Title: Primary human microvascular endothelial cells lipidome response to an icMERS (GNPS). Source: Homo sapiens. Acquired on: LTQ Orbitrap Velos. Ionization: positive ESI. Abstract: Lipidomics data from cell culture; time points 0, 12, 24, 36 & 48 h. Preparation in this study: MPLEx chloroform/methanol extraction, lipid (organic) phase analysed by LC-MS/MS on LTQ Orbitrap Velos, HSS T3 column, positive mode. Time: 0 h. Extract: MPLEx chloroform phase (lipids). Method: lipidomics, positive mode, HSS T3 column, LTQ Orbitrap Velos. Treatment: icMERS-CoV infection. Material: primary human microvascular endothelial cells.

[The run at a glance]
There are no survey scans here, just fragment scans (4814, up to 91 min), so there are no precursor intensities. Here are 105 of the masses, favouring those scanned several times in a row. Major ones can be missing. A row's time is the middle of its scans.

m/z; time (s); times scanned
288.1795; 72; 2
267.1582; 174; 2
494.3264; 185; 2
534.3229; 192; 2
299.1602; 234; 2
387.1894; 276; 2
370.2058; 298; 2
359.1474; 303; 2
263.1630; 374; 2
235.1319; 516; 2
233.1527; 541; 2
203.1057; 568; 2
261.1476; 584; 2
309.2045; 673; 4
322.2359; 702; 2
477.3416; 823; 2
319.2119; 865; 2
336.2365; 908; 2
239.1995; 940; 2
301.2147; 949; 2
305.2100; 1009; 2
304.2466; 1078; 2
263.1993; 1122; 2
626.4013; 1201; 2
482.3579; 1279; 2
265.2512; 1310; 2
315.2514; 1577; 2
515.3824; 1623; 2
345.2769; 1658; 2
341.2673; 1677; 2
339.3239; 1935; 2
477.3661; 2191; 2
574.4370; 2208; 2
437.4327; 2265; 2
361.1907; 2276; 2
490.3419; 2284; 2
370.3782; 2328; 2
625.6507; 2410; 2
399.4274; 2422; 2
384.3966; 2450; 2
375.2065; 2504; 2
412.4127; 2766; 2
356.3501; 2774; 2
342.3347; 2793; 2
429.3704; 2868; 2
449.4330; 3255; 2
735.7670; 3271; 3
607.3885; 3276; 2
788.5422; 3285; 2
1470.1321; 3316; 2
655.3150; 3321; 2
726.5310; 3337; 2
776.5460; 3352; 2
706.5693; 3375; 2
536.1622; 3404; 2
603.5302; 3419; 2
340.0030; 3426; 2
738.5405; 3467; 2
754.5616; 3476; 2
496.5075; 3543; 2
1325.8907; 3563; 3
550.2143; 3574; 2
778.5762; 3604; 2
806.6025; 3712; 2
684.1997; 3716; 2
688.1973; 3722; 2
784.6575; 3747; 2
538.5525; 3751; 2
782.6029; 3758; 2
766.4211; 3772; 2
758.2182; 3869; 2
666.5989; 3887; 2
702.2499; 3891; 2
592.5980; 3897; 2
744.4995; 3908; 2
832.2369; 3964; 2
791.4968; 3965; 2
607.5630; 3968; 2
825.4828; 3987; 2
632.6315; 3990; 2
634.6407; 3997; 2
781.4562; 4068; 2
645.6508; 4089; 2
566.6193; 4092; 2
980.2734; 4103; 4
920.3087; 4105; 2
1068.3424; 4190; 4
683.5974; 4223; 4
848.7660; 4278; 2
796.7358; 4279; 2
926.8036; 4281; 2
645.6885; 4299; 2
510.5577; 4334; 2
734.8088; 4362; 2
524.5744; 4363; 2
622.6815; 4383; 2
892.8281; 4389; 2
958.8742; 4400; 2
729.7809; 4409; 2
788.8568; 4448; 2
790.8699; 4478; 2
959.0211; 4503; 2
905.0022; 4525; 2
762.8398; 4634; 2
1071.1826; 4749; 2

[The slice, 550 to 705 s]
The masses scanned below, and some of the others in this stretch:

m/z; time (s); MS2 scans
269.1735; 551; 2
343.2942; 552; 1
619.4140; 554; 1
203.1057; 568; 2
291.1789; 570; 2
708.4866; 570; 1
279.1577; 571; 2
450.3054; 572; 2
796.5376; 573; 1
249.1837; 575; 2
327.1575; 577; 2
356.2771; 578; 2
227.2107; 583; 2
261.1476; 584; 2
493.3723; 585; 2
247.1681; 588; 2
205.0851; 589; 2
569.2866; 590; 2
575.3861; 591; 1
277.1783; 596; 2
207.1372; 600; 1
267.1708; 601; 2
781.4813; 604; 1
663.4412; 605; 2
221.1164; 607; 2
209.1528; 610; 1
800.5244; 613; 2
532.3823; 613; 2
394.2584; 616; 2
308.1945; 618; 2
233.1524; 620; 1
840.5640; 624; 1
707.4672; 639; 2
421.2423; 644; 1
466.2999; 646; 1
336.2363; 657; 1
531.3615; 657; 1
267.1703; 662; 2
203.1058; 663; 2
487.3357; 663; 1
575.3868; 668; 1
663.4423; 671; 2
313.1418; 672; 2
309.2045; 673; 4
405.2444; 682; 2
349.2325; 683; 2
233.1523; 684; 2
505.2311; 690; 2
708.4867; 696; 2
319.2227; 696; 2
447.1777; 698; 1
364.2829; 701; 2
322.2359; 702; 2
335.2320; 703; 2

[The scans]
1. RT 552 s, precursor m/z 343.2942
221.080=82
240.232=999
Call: Ion formula C19H39N2O3+; adduct and structure open.
Peak formulas, by exact mass:
- 240.232 = C15H30NO+

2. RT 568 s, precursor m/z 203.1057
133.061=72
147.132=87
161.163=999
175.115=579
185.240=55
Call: Ion formula C13H15O2+; adduct and structure open. A better scan would help confirm this. Much of the strong signal is not assigned to this ion.

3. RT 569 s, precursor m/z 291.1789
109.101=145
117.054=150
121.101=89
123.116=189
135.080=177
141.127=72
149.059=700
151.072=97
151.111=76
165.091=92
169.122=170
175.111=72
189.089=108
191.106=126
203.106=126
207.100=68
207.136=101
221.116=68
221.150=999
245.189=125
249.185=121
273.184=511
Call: Ion formula probably C15H23N4O2+. The call may need more than this one scan.
Candidates for C15H22N4O2 [M+H]+, with the chance of each:
- COc1ccc(C=CC(=O)NCCCCNC(=N)N)cc1 (in silico) (0.10)
- not listed (0.90)
Peak formulas, by exact mass:
- 221.150 = C12H19N3O+•
- 207.136 = C13H19O2+ (loss of C2H4N4)
- 203.106 = C13H15O2+ (loss of C2H8N4)
- 191.106 = C12H15O2+
- 175.111 = C12H15O+
- 169.122 = C10H17O2+
- 165.091 = C10H13O2+
- 151.111 = C10H15O+
- 149.059 = C9H9O2+
- 141.127 = C9H17O+
- 135.080 = C9H11O+
- 123.116 = C9H15+
- 121.101 = C9H13+
- 109.101 = C8H13+

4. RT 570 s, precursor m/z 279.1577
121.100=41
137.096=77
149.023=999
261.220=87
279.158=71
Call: Ion C16H23O4+, likely [M+H]+ of C16H22O4; structure open. Likely class: Benzene and substituted derivatives.
Peak formulas, by exact mass:
- 279.158 = C16H23O4+ precursor
- 149.023 = C8H5O3+
- 137.096 = C9H13O+
- 121.100 = C9H13+

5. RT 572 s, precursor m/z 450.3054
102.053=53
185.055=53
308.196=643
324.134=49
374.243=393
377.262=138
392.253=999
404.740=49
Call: No formula scored well. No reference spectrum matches.

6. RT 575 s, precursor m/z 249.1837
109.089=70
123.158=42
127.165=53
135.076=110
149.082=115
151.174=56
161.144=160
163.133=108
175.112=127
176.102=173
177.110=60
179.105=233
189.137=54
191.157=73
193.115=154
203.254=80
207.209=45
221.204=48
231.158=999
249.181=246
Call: Ion formula probably C16H25O2+. A better scan would help confirm this. Much of the strong signal is not assigned to this ion.

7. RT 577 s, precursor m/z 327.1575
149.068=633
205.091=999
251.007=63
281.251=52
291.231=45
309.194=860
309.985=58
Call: Ion formula C20H23O4+; adduct and structure open. A better scan would help confirm this. Much of the strong signal is not assigned to this ion.

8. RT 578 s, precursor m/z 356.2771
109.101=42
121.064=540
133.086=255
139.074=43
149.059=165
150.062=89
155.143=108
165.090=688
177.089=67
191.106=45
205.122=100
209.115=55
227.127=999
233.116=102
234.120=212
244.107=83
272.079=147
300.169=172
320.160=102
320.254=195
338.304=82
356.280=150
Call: Ion C20H38NO4+, likely [M+NH4]+ of C20H34O4; structure open.
Candidates for C20H34O4 [M+NH4]+, with the chance of each:
- CC(C)(C)CC(C)(C)c1ccc(OCCOCCOCCO)cc1 (0.32)
- 2-[2-(2-octoxyethoxy)ethoxy]ethoxybenzene, CCCCCCCCOCCOCCOCCOc1ccccc1 (0.05)
- not listed (0.63)
Peak formulas, by exact mass:
- 356.280 = C20H38NO4+ precursor
- 227.127 = C12H19O4+
- 191.106 = C12H15O2+
- 177.089 = C11H13O2+
- 165.090 = C10H13O2+
- 155.143 = C10H19O+
- 149.059 = C9H9O2+
- 139.074 = C8H11O2+
- 121.064 = C8H9O+
- 109.101 = C8H13+

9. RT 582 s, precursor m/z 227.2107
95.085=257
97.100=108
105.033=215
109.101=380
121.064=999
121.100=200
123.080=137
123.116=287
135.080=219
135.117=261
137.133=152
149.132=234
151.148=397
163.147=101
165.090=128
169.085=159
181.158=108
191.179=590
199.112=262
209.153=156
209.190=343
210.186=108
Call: Ion formula probably C13H27N2O+. The call may need more than this one scan.
Peak formulas, by exact mass:
- 210.186 = C13H24NO+ (loss of NH3)
- 181.158 = C12H21O+ (loss of CH6N2)
- 163.147 = C12H19+
- 151.148 = C11H19+ (loss of C2H8N2O)
- 149.132 = C11H17+
- 137.133 = C10H17+ (loss of C3H10N2O)
- 135.117 = C10H15+
- 123.116 = C9H15+
- 123.080 = C8H11O+
- 121.100 = C9H13+
- 121.064 = C8H9O+
- 109.101 = C8H13+
- 97.100 = C7H13+
- 95.085 = C7H11+

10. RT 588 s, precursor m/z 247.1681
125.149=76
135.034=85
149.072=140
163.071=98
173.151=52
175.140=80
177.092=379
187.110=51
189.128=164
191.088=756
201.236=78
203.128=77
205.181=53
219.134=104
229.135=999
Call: Ion formula C16H23O2+; adduct and structure open. A better scan would help confirm this. Much of the strong signal is not assigned to this ion.

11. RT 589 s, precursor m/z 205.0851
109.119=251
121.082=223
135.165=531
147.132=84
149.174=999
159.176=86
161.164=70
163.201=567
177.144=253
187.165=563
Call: Ion formula probably C12H13O3+. A better scan would help confirm this. Much of the strong signal is not assigned to this ion.

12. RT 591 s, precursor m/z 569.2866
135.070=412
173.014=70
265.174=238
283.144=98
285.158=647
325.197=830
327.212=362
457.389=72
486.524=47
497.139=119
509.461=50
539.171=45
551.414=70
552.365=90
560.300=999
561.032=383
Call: Ion formula probably C36H41O6+. A better scan would help confirm this. Much of the strong signal is not assigned to this ion.

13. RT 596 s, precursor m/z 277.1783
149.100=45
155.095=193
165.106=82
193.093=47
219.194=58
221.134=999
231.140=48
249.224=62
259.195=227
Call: Ion formula probably C17H25O3+. A better scan would help confirm this.

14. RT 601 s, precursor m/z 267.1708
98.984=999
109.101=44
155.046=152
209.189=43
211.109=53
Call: [M+H]+ of C12H27O4P, probably Tributyl phosphate, CCCCOP(=O)(OCCCC)OCCCC. Likely class: Organic phosphoric acids and derivatives.
Candidates for C12H27O4P [M+H]+, with the chance of each:
- Tributyl phosphate, CCCCOP(=O)(OCCCC)OCCCC (0.88)
- not listed (0.12)
Peak formulas, by exact mass:
- 211.109 = C8H20O4P+ (piece *OP(=O)(OCCCC)OCCCC)
- 155.046 = C4H12O4P+
- 109.101 = C8H13+
- 98.984 = H4O4P+

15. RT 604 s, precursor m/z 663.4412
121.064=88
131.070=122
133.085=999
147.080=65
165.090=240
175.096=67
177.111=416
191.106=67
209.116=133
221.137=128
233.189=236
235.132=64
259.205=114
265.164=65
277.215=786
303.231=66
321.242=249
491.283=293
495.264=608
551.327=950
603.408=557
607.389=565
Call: Small ions: 133.085 C6H13O3+. Often a marker: 133.085 (polyethylene glycol unit); isomers are possible. No formula scored well. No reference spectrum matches.

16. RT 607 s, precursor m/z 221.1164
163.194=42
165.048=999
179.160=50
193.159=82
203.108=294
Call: Ion formula C13H17O3+; adduct and structure open. A better scan would help confirm this. Much of the strong signal is not assigned to this ion.

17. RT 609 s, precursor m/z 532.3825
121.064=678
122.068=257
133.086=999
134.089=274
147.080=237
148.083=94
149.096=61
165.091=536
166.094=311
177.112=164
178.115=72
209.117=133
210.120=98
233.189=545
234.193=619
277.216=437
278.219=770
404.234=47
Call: Tentatively CC(C)(C)CC(C)(C)c1ccc(OCCOCCOCCOCCOCCOCCOCCO)cc1 or a related isomer (C28H50O8, [M+NH4]+).
Candidates for C28H50O8 [M+NH4]+, with the chance of each:
- CC(C)(C)CC(C)(C)c1ccc(OCCOCCOCCOCCOCCOCCOCCO)cc1 (0.41)
- CCCCCC(C)(C)c1ccc(OCCOCCOCCOCCOCCOCCOCCO)cc1 (0.03)
- not listed (0.56)
Peak formulas, by exact mass:
- 277.216 = C18H29O2+
- 233.189 = C16H25O+
- 209.117 = C12H17O3+
- 165.091 = C10H13O2+
- 149.096 = C10H13O+
- 147.080 = C10H11O+
- 121.064 = C8H9O+

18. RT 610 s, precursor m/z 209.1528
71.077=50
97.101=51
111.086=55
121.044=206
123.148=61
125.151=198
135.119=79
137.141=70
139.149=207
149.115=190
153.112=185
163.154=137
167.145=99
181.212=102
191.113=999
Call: Ion formula probably C13H21O2+. The call may need more than this one scan. Much of the strong signal is not assigned to this ion.

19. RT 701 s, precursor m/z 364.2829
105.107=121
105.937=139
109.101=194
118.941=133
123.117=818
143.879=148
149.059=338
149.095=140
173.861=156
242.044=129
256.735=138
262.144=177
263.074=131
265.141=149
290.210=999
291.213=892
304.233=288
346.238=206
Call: Ion formula C22H38NO3+; adduct and structure open.

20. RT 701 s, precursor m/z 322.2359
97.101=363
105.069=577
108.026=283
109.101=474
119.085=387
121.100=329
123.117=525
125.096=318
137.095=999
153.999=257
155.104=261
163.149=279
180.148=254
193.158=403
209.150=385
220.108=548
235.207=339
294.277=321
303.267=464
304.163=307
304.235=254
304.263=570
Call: Small ions: 125.096 C8H13O+, 123.117 C9H15+, 121.100 C9H13+, 119.085 C9H11+, 109.101 C8H13+, 105.069 C8H9+, 97.101 C7H13+. No formula scored well. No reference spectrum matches.

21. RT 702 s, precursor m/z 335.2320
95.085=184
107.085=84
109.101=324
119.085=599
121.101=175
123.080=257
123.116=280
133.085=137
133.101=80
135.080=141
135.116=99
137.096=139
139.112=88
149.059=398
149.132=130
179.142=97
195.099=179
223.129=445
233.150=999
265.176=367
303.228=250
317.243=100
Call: Ion formula probably C19H31N2O3+. A better scan would help confirm this.
Peak formulas, by exact mass:
- 179.142 = C12H19O+
- 149.132 = C11H17+
- 149.059 = C9H9O2+
- 139.112 = C9H15O+
- 137.096 = C9H13O+
- 135.116 = C10H15+
- 135.080 = C9H11O+
- 133.101 = C10H13+
- 123.116 = C9H15+
- 123.080 = C8H11O+
- 121.101 = C9H13+
- 119.085 = C9H11+
- 109.101 = C8H13+
- 107.085 = C8H11+
- 95.085 = C7H11+

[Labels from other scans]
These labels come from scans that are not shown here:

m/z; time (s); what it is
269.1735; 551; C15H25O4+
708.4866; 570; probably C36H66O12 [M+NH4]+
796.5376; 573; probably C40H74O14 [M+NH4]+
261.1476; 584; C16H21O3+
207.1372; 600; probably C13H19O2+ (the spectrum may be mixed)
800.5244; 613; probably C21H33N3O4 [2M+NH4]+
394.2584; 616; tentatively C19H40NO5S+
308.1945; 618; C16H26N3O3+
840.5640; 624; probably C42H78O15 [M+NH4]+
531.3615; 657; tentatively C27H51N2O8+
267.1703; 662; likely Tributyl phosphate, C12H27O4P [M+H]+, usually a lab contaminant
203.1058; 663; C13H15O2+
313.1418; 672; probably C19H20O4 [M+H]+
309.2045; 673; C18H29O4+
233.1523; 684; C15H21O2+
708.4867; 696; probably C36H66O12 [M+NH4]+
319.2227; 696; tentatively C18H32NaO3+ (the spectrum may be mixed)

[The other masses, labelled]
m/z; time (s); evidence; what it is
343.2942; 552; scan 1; C19H39N2O3+
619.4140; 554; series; likely an ethoxylated polymer, one of a series 44.026 Da apart in neutral mass
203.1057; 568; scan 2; probably C13H15O2+ (the spectrum may be mixed)
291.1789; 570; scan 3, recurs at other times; tentatively C15H23N4O2+ (perhaps background, or a peak's tail)
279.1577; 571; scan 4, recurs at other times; probably C16H22O4 [M+H]+ (perhaps background, or a peak's tail)
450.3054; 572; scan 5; unknown
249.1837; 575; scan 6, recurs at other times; tentatively C16H25O2+ (the spectrum may be mixed) (perhaps background, or a peak's tail)
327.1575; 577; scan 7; probably C20H23O4+ (the spectrum may be mixed)
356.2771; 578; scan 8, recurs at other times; probably C20H34O4 [M+NH4]+ (perhaps background, or a peak's tail)
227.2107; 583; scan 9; tentatively C13H27N2O+
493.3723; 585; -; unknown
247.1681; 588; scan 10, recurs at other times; probably C16H23O2+ (the spectrum may be mixed) (perhaps background, or a peak's tail)
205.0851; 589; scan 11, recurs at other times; tentatively C12H13O3+ (the spectrum may be mixed) (perhaps background, or a peak's tail)
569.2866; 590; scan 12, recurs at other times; tentatively C36H41O6+ (the spectrum may be mixed) (perhaps background, or a peak's tail)
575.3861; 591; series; likely an ethoxylated polymer, one of a series 44.026 Da apart in neutral mass
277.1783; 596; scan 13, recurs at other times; tentatively C17H25O3+ (perhaps background, or a peak's tail)
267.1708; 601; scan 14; likely Tributyl phosphate, C12H27O4P [M+H]+, usually a lab contaminant
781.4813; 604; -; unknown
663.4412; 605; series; likely an ethoxylated polymer, one of a series 44.026 Da apart in neutral mass
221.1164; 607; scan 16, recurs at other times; probably C13H17O3+ (the spectrum may be mixed) (perhaps background, or a peak's tail)
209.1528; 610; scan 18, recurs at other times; tentatively C13H21O2+ (the spectrum may be mixed) (perhaps background, or a peak's tail)
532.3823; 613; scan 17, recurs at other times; tentatively CC(C)(C)CC(C)(C)c1ccc(OCCOCCOCCOCCOCCOCCOCCO)cc1 or an isomer, C28H50O8 [M+NH4]+, usually a lab contaminant (perhaps background, or a peak's tail)
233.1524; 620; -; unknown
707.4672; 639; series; likely an ethoxylated polymer, one of a series 44.026 Da apart in neutral mass
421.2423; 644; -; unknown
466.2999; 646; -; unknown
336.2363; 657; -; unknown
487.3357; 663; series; likely an ethoxylated polymer, one of a series 44.026 Da apart in neutral mass
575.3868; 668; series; likely an ethoxylated polymer, one of a series 44.026 Da apart in neutral mass
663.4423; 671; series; likely an ethoxylated polymer, one of a series 44.026 Da apart in neutral mass
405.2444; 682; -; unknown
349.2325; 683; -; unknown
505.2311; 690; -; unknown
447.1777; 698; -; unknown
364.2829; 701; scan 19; probably C22H38NO3+
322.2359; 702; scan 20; unknown
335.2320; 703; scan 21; tentatively C19H31N2O3+